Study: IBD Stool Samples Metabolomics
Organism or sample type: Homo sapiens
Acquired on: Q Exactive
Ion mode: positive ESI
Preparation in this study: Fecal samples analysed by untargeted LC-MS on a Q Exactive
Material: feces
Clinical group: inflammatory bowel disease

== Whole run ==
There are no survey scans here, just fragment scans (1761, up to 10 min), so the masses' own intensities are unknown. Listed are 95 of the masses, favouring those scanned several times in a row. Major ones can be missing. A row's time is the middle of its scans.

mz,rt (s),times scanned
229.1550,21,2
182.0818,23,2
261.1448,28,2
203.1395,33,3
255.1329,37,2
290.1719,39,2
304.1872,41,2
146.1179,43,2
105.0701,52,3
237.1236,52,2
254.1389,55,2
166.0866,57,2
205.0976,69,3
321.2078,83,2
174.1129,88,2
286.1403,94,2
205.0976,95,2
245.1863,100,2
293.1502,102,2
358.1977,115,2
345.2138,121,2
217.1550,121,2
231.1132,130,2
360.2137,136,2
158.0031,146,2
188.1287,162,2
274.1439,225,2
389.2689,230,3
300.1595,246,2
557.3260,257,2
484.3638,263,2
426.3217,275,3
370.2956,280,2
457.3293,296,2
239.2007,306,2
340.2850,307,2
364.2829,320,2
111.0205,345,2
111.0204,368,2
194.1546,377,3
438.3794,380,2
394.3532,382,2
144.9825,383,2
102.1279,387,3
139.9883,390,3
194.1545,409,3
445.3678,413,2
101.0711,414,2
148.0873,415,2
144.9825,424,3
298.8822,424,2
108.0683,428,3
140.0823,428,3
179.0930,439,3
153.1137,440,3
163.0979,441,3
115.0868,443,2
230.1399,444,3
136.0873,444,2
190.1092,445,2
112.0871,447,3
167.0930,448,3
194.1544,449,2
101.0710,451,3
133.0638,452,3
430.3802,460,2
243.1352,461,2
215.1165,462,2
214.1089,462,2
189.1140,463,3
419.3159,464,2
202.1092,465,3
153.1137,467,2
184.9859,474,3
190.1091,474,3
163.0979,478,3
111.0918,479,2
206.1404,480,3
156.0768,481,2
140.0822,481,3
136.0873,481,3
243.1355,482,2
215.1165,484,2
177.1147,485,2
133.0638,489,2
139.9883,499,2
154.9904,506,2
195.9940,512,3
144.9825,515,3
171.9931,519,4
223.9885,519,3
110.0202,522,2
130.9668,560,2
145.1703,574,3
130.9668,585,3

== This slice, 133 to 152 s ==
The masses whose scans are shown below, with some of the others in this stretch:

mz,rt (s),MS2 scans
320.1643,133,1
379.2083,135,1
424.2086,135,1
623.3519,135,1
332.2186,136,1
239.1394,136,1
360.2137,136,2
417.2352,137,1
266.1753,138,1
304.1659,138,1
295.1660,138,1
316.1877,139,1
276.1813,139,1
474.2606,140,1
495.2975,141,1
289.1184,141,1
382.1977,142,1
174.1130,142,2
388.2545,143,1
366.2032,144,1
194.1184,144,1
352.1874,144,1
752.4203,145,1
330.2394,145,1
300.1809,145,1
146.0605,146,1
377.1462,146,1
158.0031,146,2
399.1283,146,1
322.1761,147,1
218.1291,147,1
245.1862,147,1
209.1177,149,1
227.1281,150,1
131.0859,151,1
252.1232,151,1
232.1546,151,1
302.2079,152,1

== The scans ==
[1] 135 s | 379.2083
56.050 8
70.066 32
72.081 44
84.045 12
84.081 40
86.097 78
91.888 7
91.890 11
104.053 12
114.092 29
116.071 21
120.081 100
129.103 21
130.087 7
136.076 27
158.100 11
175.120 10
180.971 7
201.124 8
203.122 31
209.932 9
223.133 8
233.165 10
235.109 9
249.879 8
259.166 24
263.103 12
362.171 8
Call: C16H31N2O8+; most likely C16H30N2O8 as [M+H]+. No structure assigned. A better scan would help confirm this. Estimated probability 0.88.
Fragment ions:
- 56.050: C3H6N+
- 70.066: C4H8N+
- 72.081: C4H10N+
- 84.045: C4H6NO+
- 84.081: C5H10N+
- 86.097: C5H12N+
- 114.092: C6H12NO+
- 116.071: C5H10NO2+
- 120.081: C8H10N+
- 129.103: C6H13N2O+
- 130.087: C6H12NO2+
- 136.076: C8H10NO+
- 201.124: C9H17N2O3+
- 223.133: C13H19O3+
- 233.165: C14H21N2O+
- 259.166: C12H23N2O4+
- 263.103: C13H15N2O4+

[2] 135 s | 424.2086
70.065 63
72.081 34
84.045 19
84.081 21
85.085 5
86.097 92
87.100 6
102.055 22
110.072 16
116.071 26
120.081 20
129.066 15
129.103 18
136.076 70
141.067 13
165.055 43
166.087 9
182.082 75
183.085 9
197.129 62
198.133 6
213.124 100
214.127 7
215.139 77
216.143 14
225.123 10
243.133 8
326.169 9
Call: [M+H]+ of C20H29N3O7; a weak lead is Glu-Leu-Tyr, CC(C)CC(NC(=O)C(N)CCC(=O)O)C(=O)NC(Cc1ccc(O)cc1)C(=O)O or something close to it. Estimated probability 0.52. Likely class: Polypeptides.
Possible structures for C20H29N3O7 [M+H]+ (probability):
- Glu-Leu-Tyr, CC(C)CC(NC(=O)C(N)CCC(=O)O)C(=O)NC(Cc1ccc(O)cc1)C(=O)O 7%
- Leu-Glu-Tyr, CC(C)CC(N)C(=O)NC(CCC(=O)O)C(=O)NC(Cc1ccc(O)cc1)C(=O)O 5%
- Glu-Ile-Tyr, CCC(C)C(NC(=O)C(N)CCC(=O)O)C(=O)NC(Cc1ccc(O)cc1)C(=O)O 4%
- Ile-Glu-Tyr, CCC(C)C(N)C(=O)NC(CCC(=O)O)C(=O)NC(Cc1ccc(O)cc1)C(=O)O 3%
- something else 81%
Fragment ions:
- 70.065: C4H8N+
- 72.081: C4H10N+
- 84.045: C4H6NO+
- 84.081: C5H10N+
- 86.097: C5H12N+
- 102.055: C4H8NO2+
- 110.072: C5H8N3+
- 116.071: C5H10NO2+
- 120.081: C8H10N+
- 129.066: C5H9N2O2+
- 129.103: C6H13N2O+
- 136.076: C8H10NO+
- 141.067: C6H9N2O2+
- 165.055: C9H9O3+
- 166.087: C9H12NO2+
- 182.082: C9H12NO3+
- 197.129: C10H17N2O2+
- 213.124: C10H17N2O3+
- 215.139: C10H19N2O3+
- 225.123: C11H17N2O3+

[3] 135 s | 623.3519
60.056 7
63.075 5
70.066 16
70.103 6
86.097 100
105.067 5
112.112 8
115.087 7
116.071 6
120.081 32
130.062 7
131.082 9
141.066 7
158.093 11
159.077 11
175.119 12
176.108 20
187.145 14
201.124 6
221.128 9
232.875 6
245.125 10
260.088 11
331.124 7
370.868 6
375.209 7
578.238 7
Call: Low-mass fragments fit 159.077 C6H11N2O3+, 158.093 C6H12N3O2+, 141.066 C6H9N2O2+, 131.082 C5H11N2O2+, 120.081 C8H10N+, 116.071 C5H10NO2+, 115.087 C5H11N2O+, 112.112 C7H14N+, 105.067 C3H9N2O2+, 86.097 C5H12N+, 70.066 C4H8N+.

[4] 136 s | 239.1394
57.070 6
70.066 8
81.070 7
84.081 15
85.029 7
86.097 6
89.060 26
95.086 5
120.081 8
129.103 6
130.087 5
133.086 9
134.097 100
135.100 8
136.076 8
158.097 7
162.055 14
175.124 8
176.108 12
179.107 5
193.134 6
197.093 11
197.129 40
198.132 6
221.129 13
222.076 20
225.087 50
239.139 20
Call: The ion is C12H19N2O3+. Estimated probability 1.00.
Fragment ions:
- 57.070: C4H9+
- 70.066: C4H8N+
- 81.070: C6H9+
- 84.081: C5H10N+
- 85.029: C4H5O2+
- 86.097: C5H12N+
- 95.086: C7H11+
- 120.081: C8H10N+
- 129.103: C6H13N2O+
- 130.087: C6H12NO2+
- 134.097: C9H12N+
- 136.076: C8H10NO+
- 158.097: C11H12N+
- 162.055: C9H8NO2+
- 175.124: C11H15N2+ (CH2O2 + H2O lost)
- 176.108: C11H14NO+ (CH5NO2 lost)
- 179.107: C11H15O2+ (CH4N2O lost)
- 193.134: C11H17N2O+ (CH2O2 lost)
- 197.093: C9H13N2O3+ (C3H6 lost)
- 197.129: C10H17N2O2+ (C2H2O lost)
- 221.129: C12H17N2O2+ (H2O lost)
- 239.139: precursor

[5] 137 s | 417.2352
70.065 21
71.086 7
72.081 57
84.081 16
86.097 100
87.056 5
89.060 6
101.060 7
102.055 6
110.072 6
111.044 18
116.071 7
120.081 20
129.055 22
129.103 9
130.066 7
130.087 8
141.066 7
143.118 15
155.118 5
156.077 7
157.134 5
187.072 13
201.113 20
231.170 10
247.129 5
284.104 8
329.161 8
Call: C18H33N4O7+; most likely C18H32N4O7 as [M+H]+. No structure assigned. A better scan would help confirm this. Estimated probability 0.93.
Fragment ions:
- 70.065: C4H8N+
- 71.086: C5H11+
- 72.081: C4H10N+
- 84.081: C5H10N+
- 86.097: C5H12N+
- 87.056: C3H7N2O+
- 89.060: C4H9O2+
- 101.060: C5H9O2+
- 102.055: C4H8NO2+
- 110.072: C5H8N3+
- 111.044: C6H7O2+
- 116.071: C5H10NO2+
- 120.081: C8H10N+
- 129.055: C6H9O3+
- 129.103: C6H13N2O+
- 130.066: C9H8N+
- 130.087: C6H12NO2+
- 141.066: C6H9N2O2+
- 143.118: C7H15N2O+
- 155.118: C8H15N2O+
- 156.077: C6H10N3O2+
- 157.134: C8H17N2O+
- 187.072: C7H11N2O4+
- 201.113: C10H17O4+
- 231.170: C11H23N2O3+
- 247.129: C10H19N2O5+

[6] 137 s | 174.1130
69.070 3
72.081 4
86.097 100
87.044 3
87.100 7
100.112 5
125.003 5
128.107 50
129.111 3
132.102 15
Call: N-acetyl-l-leucine, C8H15NO3, [M+H]+, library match (level 2). SMILES CC(C)CC(NC(C)=O)C(=O)O The spectrum does not separate it from N-Acetyl-D-allo-isoleucine (CCC(C)C(NC(C)=O)C(=O)O).
Fragment ions:
- 86.097: C5H12N+ (C3H4O3 lost)
- 128.107: C7H14NO+ (CH2O2 lost)
- 132.102: C6H14NO2+ (C2H2O lost)

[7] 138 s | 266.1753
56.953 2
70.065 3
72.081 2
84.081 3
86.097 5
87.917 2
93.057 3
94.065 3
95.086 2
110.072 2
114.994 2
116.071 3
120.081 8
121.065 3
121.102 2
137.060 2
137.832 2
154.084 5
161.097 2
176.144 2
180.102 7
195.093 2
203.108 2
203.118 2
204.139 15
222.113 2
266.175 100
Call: C15H24NO3+; most likely C15H23NO3 as [M+H]+. No structure assigned. Estimated probability 0.81.
Fragment ions:
- 70.065: C4H8N+
- 72.081: C4H10N+
- 84.081: C5H10N+
- 86.097: C5H12N+
- 93.057: C6H7N+•
- 94.065: C6H8N+
- 95.086: C7H11+
- 116.071: C5H10NO2+
- 120.081: C8H10N+
- 121.065: C8H9O+
- 121.102: C9H13+
- 137.060: C8H9O2+
- 161.097: C11H13O+
- 176.144: C12H18N+ (C3H6O3 lost)
- 180.102: C10H14NO2+ (C5H10O lost)
- 203.108: C13H15O2+
- 204.139: C13H18NO+ (C2H6O2 lost)
- 222.113: C12H16NO3+ (C3H8 lost)
- 266.175: precursor

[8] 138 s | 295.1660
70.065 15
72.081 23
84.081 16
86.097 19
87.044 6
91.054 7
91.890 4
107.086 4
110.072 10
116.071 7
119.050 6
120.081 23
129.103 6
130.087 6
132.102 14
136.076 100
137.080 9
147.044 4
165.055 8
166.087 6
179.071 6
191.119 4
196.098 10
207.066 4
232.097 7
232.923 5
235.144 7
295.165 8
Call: [M+H]+ of C15H22N2O4; probably H-Tyr-Leu-OH, CC(C)CC(NC(=O)C(N)Cc1ccc(O)cc1)C(=O)O or a near isomer. Estimated probability 0.87.
Fragment ions:
- 70.065: C4H8N+
- 72.081: C4H10N+
- 84.081: C5H10N+
- 86.097: C5H12N+
- 87.044: C4H7O2+
- 91.054: C7H7+
- 107.086: C8H11+
- 116.071: C5H10NO2+
- 119.050: C8H7O+
- 120.081: C8H10N+
- 129.103: C6H13N2O+
- 130.087: C6H12NO2+
- 132.102: C6H14NO2+
- 136.076: C8H10NO+
- 165.055: C9H9O3+
- 166.087: C9H12NO2+
- 179.071: C10H11O3+
- 191.119: C11H15N2O+
- 196.098: C10H14NO3+ (C5H9NO lost)
- 232.097: C13H14NO3+
- 235.144: C13H19N2O2+ (C2H4O2 lost)
- 295.165: precursor

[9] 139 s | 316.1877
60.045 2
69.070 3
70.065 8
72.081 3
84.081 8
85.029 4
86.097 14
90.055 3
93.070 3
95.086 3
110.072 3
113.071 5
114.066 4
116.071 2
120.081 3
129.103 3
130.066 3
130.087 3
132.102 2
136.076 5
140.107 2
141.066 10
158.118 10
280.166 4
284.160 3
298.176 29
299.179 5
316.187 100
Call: The ion is C14H26N3O5+. Estimated probability 0.98.
Fragment ions:
- 60.045: C2H6NO+
- 69.070: C5H9+
- 70.065: C4H8N+
- 72.081: C4H10N+
- 84.081: C5H10N+
- 85.029: C4H5O2+
- 86.097: C5H12N+
- 90.055: C3H8NO2+
- 93.070: C7H9+
- 95.086: C7H11+
- 110.072: C5H8N3+
- 113.071: C5H9N2O+
- 114.066: C4H8N3O+
- 116.071: C5H10NO2+
- 120.081: C8H10N+
- 129.103: C6H13N2O+
- 130.066: C9H8N+
- 130.087: C6H12NO2+
- 132.102: C6H14NO2+
- 136.076: C8H10NO+
- 140.107: C8H14NO+
- 141.066: C6H9N2O2+
- 158.118: C8H16NO2+
- 280.166: C14H22N3O3+ (2 H2O lost)
- 284.160: C13H22N3O4+ (CH4O lost)
- 298.176: C14H24N3O4+ (H2O lost)
- 316.187: precursor

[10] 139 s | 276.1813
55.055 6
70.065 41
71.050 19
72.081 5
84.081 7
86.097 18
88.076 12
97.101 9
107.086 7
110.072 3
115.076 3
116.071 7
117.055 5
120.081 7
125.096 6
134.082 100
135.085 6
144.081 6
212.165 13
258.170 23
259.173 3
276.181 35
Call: C13H26NO5+; most likely C13H25NO5 as [M+H]+. No structure assigned. Estimated probability 0.97.
Fragment ions:
- 55.055: C4H7+
- 70.065: C4H8N+
- 71.050: C4H7O+
- 72.081: C4H10N+
- 84.081: C5H10N+
- 86.097: C5H12N+
- 88.076: C4H10NO+
- 97.101: C7H13+
- 107.086: C8H11+
- 116.071: C5H10NO2+
- 117.055: C5H9O3+
- 120.081: C8H10N+
- 125.096: C8H13O+
- 134.082: C5H12NO3+
- 144.081: C10H10N+
- 212.165: C12H22NO2+ (CH2O2 + H2O lost)
- 258.170: C13H24NO4+ (H2O lost)
- 276.181: precursor

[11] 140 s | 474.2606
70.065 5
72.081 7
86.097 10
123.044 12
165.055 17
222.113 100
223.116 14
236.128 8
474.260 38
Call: Likely Di-dihydrocaffeoyl spermidine, O=C(CCc1ccc(O)c(O)c1)NCCCCNCCCNC(=O)CCc1ccc(O)c(O)c1 (C25H35N3O6, [M+H]+). Estimated probability 0.80.
Possible structures for C25H35N3O6 [M+H]+ (probability):
- Di-dihydrocaffeoyl spermidine, O=C(CCc1ccc(O)c(O)c1)NCCCCNCCCNC(=O)CCc1ccc(O)c(O)c1 80%
- NCCCCN(CCCNC(=O)CCc1ccc(O)c(O)c1)C(=O)CCc1ccc(O)c(O)c1 6%
- NCCCNCCCCN(C(=O)CCc1ccc(O)c(O)c1)C(=O)CCc1ccc(O)c(O)c1 3%
- NCCCN(CCCCNC(=O)CCc1ccc(O)c(O)c1)C(=O)CCc1ccc(O)c(O)c1 3%
- something else 8%
Fragment ions:
- 70.065: C4H8N+
- 72.081: C4H10N+
- 86.097: C5H12N+
- 123.044: C7H7O2+ (piece *Cc1ccc(O)c(O)c1)
- 165.055: C9H9O3+ (piece *C(=O)CCc1ccc(O)c(O)c1)
- 222.113: C12H16NO3+ (piece *CCCNC(=O)CCc1ccc(O)c(O)c1)
- 236.128: C13H18NO3+ (piece *CCCCNC(=O)CCc1ccc(O)c(O)c1)
- 474.260: precursor

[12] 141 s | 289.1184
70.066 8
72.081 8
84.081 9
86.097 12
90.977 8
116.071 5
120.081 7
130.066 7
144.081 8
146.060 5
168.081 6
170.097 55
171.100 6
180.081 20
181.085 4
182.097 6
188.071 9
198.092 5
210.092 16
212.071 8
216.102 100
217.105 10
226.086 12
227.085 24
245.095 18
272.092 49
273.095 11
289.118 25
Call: The ion is C15H17N2O4+. Estimated probability 0.98.
Fragment ions:
- 70.066: C4H8N+
- 72.081: C4H10N+
- 84.081: C5H10N+
- 86.097: C5H12N+
- 116.071: C5H10NO2+
- 120.081: C8H10N+
- 130.066: C9H8N+
- 144.081: C10H10N+
- 146.060: C9H8NO+
- 168.081: C12H10N+
- 170.097: C12H12N+
- 180.081: C13H10N+
- 182.097: C13H12N+
- 188.071: C11H10NO2+
- 198.092: C13H12NO+ (C2H5NO3 lost)
- 210.092: C14H12NO+ (CH5NO3 lost)
- 212.071: C13H10NO2+ (C2H7NO2 lost)
- 216.102: C13H14NO2+ (C2H3NO2 lost)
- 226.086: C14H12NO2+ (CH5NO2 lost)
- 272.092: C15H14NO4+ (NH3 lost)
- 289.118: precursor

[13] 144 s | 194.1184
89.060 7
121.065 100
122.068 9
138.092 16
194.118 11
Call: C11H16NO2+; most likely C11H15NO2 as [M+H]+. No structure assigned. Estimated probability 0.96.
Possible structures for C11H15NO2 [M+H]+ (probability):
- N-[2-(4-hydroxyphenyl)ethyl]propanamide, CCC(=O)NCCc1ccc(O)cc1 47%
- something else 53%
Fragment ions:
- 121.065: C8H9O+ (C3H7NO lost)
- 138.092: C8H12NO+ (C3H4O lost)
- 194.118: precursor

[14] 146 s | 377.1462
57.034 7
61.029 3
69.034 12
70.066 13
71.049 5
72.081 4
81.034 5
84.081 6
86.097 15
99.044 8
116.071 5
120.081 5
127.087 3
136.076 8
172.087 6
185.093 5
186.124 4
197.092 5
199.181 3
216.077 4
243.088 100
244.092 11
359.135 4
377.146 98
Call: [M+H]+ of C17H20N4O6. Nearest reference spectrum Riboflavin, OC(C(O)CO)C(O)Cn1c2nc(=O)[nH]c(=O)c-2nc2cc(C)c(C)cc21; the fit is partial, so an isomer is as likely.
Fragment ions:
- 57.034: C3H5O+
- 61.029: C2H5O2+
- 69.034: C4H5O+
- 71.049: C4H7O+
- 81.034: C5H5O+
- 99.044: C5H7O2+
- 172.087: C10H10N3+
- 216.077: C11H10N3O2+
- 243.088: C12H11N4O2+
- 359.135: C17H19N4O5+ (H2O lost)
- 377.146: precursor

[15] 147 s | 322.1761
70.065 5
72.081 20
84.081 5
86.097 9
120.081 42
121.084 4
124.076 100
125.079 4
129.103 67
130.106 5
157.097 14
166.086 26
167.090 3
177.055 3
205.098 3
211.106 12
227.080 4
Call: C16H24N3O4+; most likely C16H23N3O4 as [M+H]+. No structure assigned. Estimated probability 0.98.
Fragment ions:
- 70.065: C4H8N+
- 72.081: C4H10N+
- 84.081: C5H10N+
- 86.097: C5H12N+
- 120.081: C8H10N+
- 124.076: C7H10NO+
- 129.103: C6H13N2O+
- 157.097: C7H13N2O2+
- 166.086: C9H12NO2+

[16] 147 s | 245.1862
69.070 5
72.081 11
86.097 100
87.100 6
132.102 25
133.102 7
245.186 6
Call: [M+H]+ of H-Leu-Ile-OH (C12H24N2O3); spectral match. CCC(C)C(NC(=O)C(N)CC(C)C)C(=O)O Stereochemistry is not determined.
Fragment ions:
- 69.070: C5H9+
- 72.081: C4H10N+
- 86.097: C5H12N+
- 132.102: C6H14NO2+
- 133.102: C10H13+
- 245.186: precursor

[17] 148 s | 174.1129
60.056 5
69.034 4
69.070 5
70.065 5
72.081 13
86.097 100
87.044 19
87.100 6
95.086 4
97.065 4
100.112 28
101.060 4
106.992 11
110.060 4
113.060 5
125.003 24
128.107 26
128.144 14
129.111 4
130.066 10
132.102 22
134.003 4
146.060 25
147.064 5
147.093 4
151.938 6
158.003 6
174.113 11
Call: C8H16NO3+; most likely C8H15NO3 as [M+H]+. No structure assigned. Estimated probability 0.95.
Possible structures for C8H15NO3 [M+H]+ (probability):
- N-acetyl-l-leucine, CC(=O)NC(CC(C)C)C(=O)O 43%
- N-Acetyl-allo-isoleucine, CCC(C)C(NC(C)=O)C(=O)O 7%
- N-acetyl-d-norleucine, CCCCC(NC(C)=O)C(=O)O 6%
- something else 44%
Fragment ions:
- 69.070: C5H9+
- 70.065: C4H8N+
- 72.081: C4H10N+
- 86.097: C5H12N+ (C3H4O3 lost)
- 87.044: C4H7O2+ (C4H9NO lost)
- 97.065: C6H9O+ (C2H7NO2 lost)
- 100.112: C6H14N+ (C2H2O3 lost)
- 113.060: C6H9O2+ (C2H7NO lost)
- 128.107: C7H14NO+ (CH2O2 lost)
- 132.102: C6H14NO2+ (C2H2O lost)
- 174.113: precursor

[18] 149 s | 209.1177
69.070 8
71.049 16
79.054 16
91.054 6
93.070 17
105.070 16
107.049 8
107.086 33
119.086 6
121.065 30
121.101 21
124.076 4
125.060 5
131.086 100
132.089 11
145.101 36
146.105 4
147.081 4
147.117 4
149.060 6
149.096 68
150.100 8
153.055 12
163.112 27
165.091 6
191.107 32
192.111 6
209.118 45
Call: The ion is C12H17O3+. Estimated probability 1.00.
Fragment ions:
- 69.070: C5H9+
- 71.049: C4H7O+
- 79.054: C6H7+
- 91.054: C7H7+
- 93.070: C7H9+
- 105.070: C8H9+
- 107.049: C7H7O+
- 107.086: C8H11+
- 119.086: C9H11+ (C3H6O3 lost)
- 121.065: C8H9O+ (C4H8O2 lost)
- 121.101: C9H13+ (C3H4O3 lost)
- 125.060: C7H9O2+ (C5H8O lost)
- 131.086: C10H11+ (C2H6O3 lost)
- 145.101: C11H13+ (CH2O2 + H2O lost)
- 147.081: C10H11O+ (C2H6O2 lost)
- 147.117: C11H15+ (CH2O3 lost)
- 149.060: C9H9O2+ (C3H8O lost)
- 149.096: C10H13O+ (C2H4O2 lost)
- 153.055: C8H9O3+ (C4H8 lost)
- 163.112: C11H15O+ (CH2O2 lost)
- 165.091: C10H13O2+ (C2H4O lost)
- 191.107: C12H15O2+ (H2O lost)
- 209.118: precursor

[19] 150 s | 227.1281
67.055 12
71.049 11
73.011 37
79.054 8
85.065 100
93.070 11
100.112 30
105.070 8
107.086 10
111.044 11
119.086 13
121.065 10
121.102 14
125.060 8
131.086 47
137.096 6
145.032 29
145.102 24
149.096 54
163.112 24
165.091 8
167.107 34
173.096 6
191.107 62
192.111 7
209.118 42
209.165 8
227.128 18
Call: Likely 12-hydroxyjasmonic acid, O=C(O)CC1CCC(=O)C1CC=CCCO (C12H18O4, [M+H]+). Estimated probability 0.85. Likely class: Fatty Acyls.
Possible structures for C12H18O4 [M+H]+ (probability):
- 12-hydroxyjasmonic acid, O=C(O)CC1CCC(=O)C1CC=CCCO 85%
- 5-[2-(5-acetyloxolan-2-yl)ethyl]oxolan-2-one, CC(=O)C1CCC(CCC2CCC(=O)O2)O1 3%
- something else 12%
Fragment ions:
- 67.055: C5H7+
- 71.049: C4H7O+ (piece *C=CCCO)
- 79.054: C6H7+
- 85.065: C5H9O+ (piece *CC=CCCO)
- 93.070: C7H9+
- 105.070: C8H9+
- 107.086: C8H11+
- 111.044: C6H7O2+
- 119.086: C9H11+
- 121.065: C8H9O+
- 121.102: C9H13+
- 125.060: C7H9O2+
- 131.086: C10H11+
- 137.096: C9H13O+ (C3H6O3 lost)
- 145.102: C11H13+
- 149.096: C10H13O+ (C2H6O3 lost)
- 163.112: C11H15O+ (CH2O2 + H2O lost)
- 165.091: C10H13O2+ (C2H6O2 lost)
- 167.107: C10H15O2+ (piece *C1CCC(=O)C1CC=CCCO)
- 173.096: C12H13O+ (3 H2O lost)
- 191.107: C12H15O2+ (2 H2O lost)
- 209.118: C12H17O3+ (H2O lost)
- 227.128: precursor

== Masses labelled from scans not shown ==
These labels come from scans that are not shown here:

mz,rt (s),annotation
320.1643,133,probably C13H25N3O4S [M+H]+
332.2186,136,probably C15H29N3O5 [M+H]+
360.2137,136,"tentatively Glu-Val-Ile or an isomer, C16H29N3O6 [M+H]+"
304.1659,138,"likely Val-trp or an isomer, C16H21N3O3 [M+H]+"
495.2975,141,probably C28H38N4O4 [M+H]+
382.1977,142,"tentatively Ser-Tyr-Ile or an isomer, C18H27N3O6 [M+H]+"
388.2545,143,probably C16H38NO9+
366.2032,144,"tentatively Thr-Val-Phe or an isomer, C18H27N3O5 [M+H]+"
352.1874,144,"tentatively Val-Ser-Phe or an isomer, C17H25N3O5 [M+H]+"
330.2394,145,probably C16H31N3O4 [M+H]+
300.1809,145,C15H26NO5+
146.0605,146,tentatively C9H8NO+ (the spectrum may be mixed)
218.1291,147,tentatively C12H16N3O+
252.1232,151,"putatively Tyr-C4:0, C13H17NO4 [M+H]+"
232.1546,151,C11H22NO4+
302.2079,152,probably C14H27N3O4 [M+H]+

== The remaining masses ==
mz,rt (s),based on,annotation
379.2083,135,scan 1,probably C16H30N2O8 [M+H]+
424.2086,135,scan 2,"tentatively Glu-Leu-Tyr or an isomer, C20H29N3O7 [M+H]+"
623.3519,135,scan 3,unassigned
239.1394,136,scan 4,C12H19N2O3+
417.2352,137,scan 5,probably C18H32N4O7 [M+H]+
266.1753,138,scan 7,probably C15H23NO3 [M+H]+
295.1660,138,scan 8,"likely H-Tyr-Leu-OH or an isomer, C15H22N2O4 [M+H]+"
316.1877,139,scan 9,C14H26N3O5+
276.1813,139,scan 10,probably C13H25NO5 [M+H]+
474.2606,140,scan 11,"likely Di-dihydrocaffeoyl spermidine, C25H35N3O6 [M+H]+"
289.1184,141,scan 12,C15H17N2O4+
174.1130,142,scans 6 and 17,"putatively N-acetyl-l-leucine or an isomer, C8H15NO3 [M+H]+"
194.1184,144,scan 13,probably C11H15NO2 [M+H]+
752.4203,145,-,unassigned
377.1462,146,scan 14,"tentatively Riboflavin or an isomer, C17H20N4O6 [M+H]+"
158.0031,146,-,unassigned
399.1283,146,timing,probably [M+Na]+ of the molecule that gives 377.1462 (tentatively Riboflavin or an isomer)
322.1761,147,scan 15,probably C16H23N3O4 [M+H]+
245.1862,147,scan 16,"putatively H-Leu-Ile-OH or an isomer, C12H24N2O3 [M+H]+"
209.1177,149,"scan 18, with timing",probably [M+H-H2O]+ of the molecule that gives 227.1281 (likely 12-hydroxyjasmonic acid)
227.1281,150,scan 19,"likely 12-hydroxyjasmonic acid, C12H18O4 [M+H]+"
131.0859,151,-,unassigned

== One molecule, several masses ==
- At 146 s, 2 masses probably come from one molecule, tentatively Riboflavin or an isomer (C17H20N4O6): 377.1462 [M+H]+ and 399.1283 [M+Na]+.
- At 150 s, 2 masses probably come from one molecule, likely 12-hydroxyjasmonic acid (C12H18O4): 227.1281 [M+H]+ and 209.1177 [M+H-H2O]+.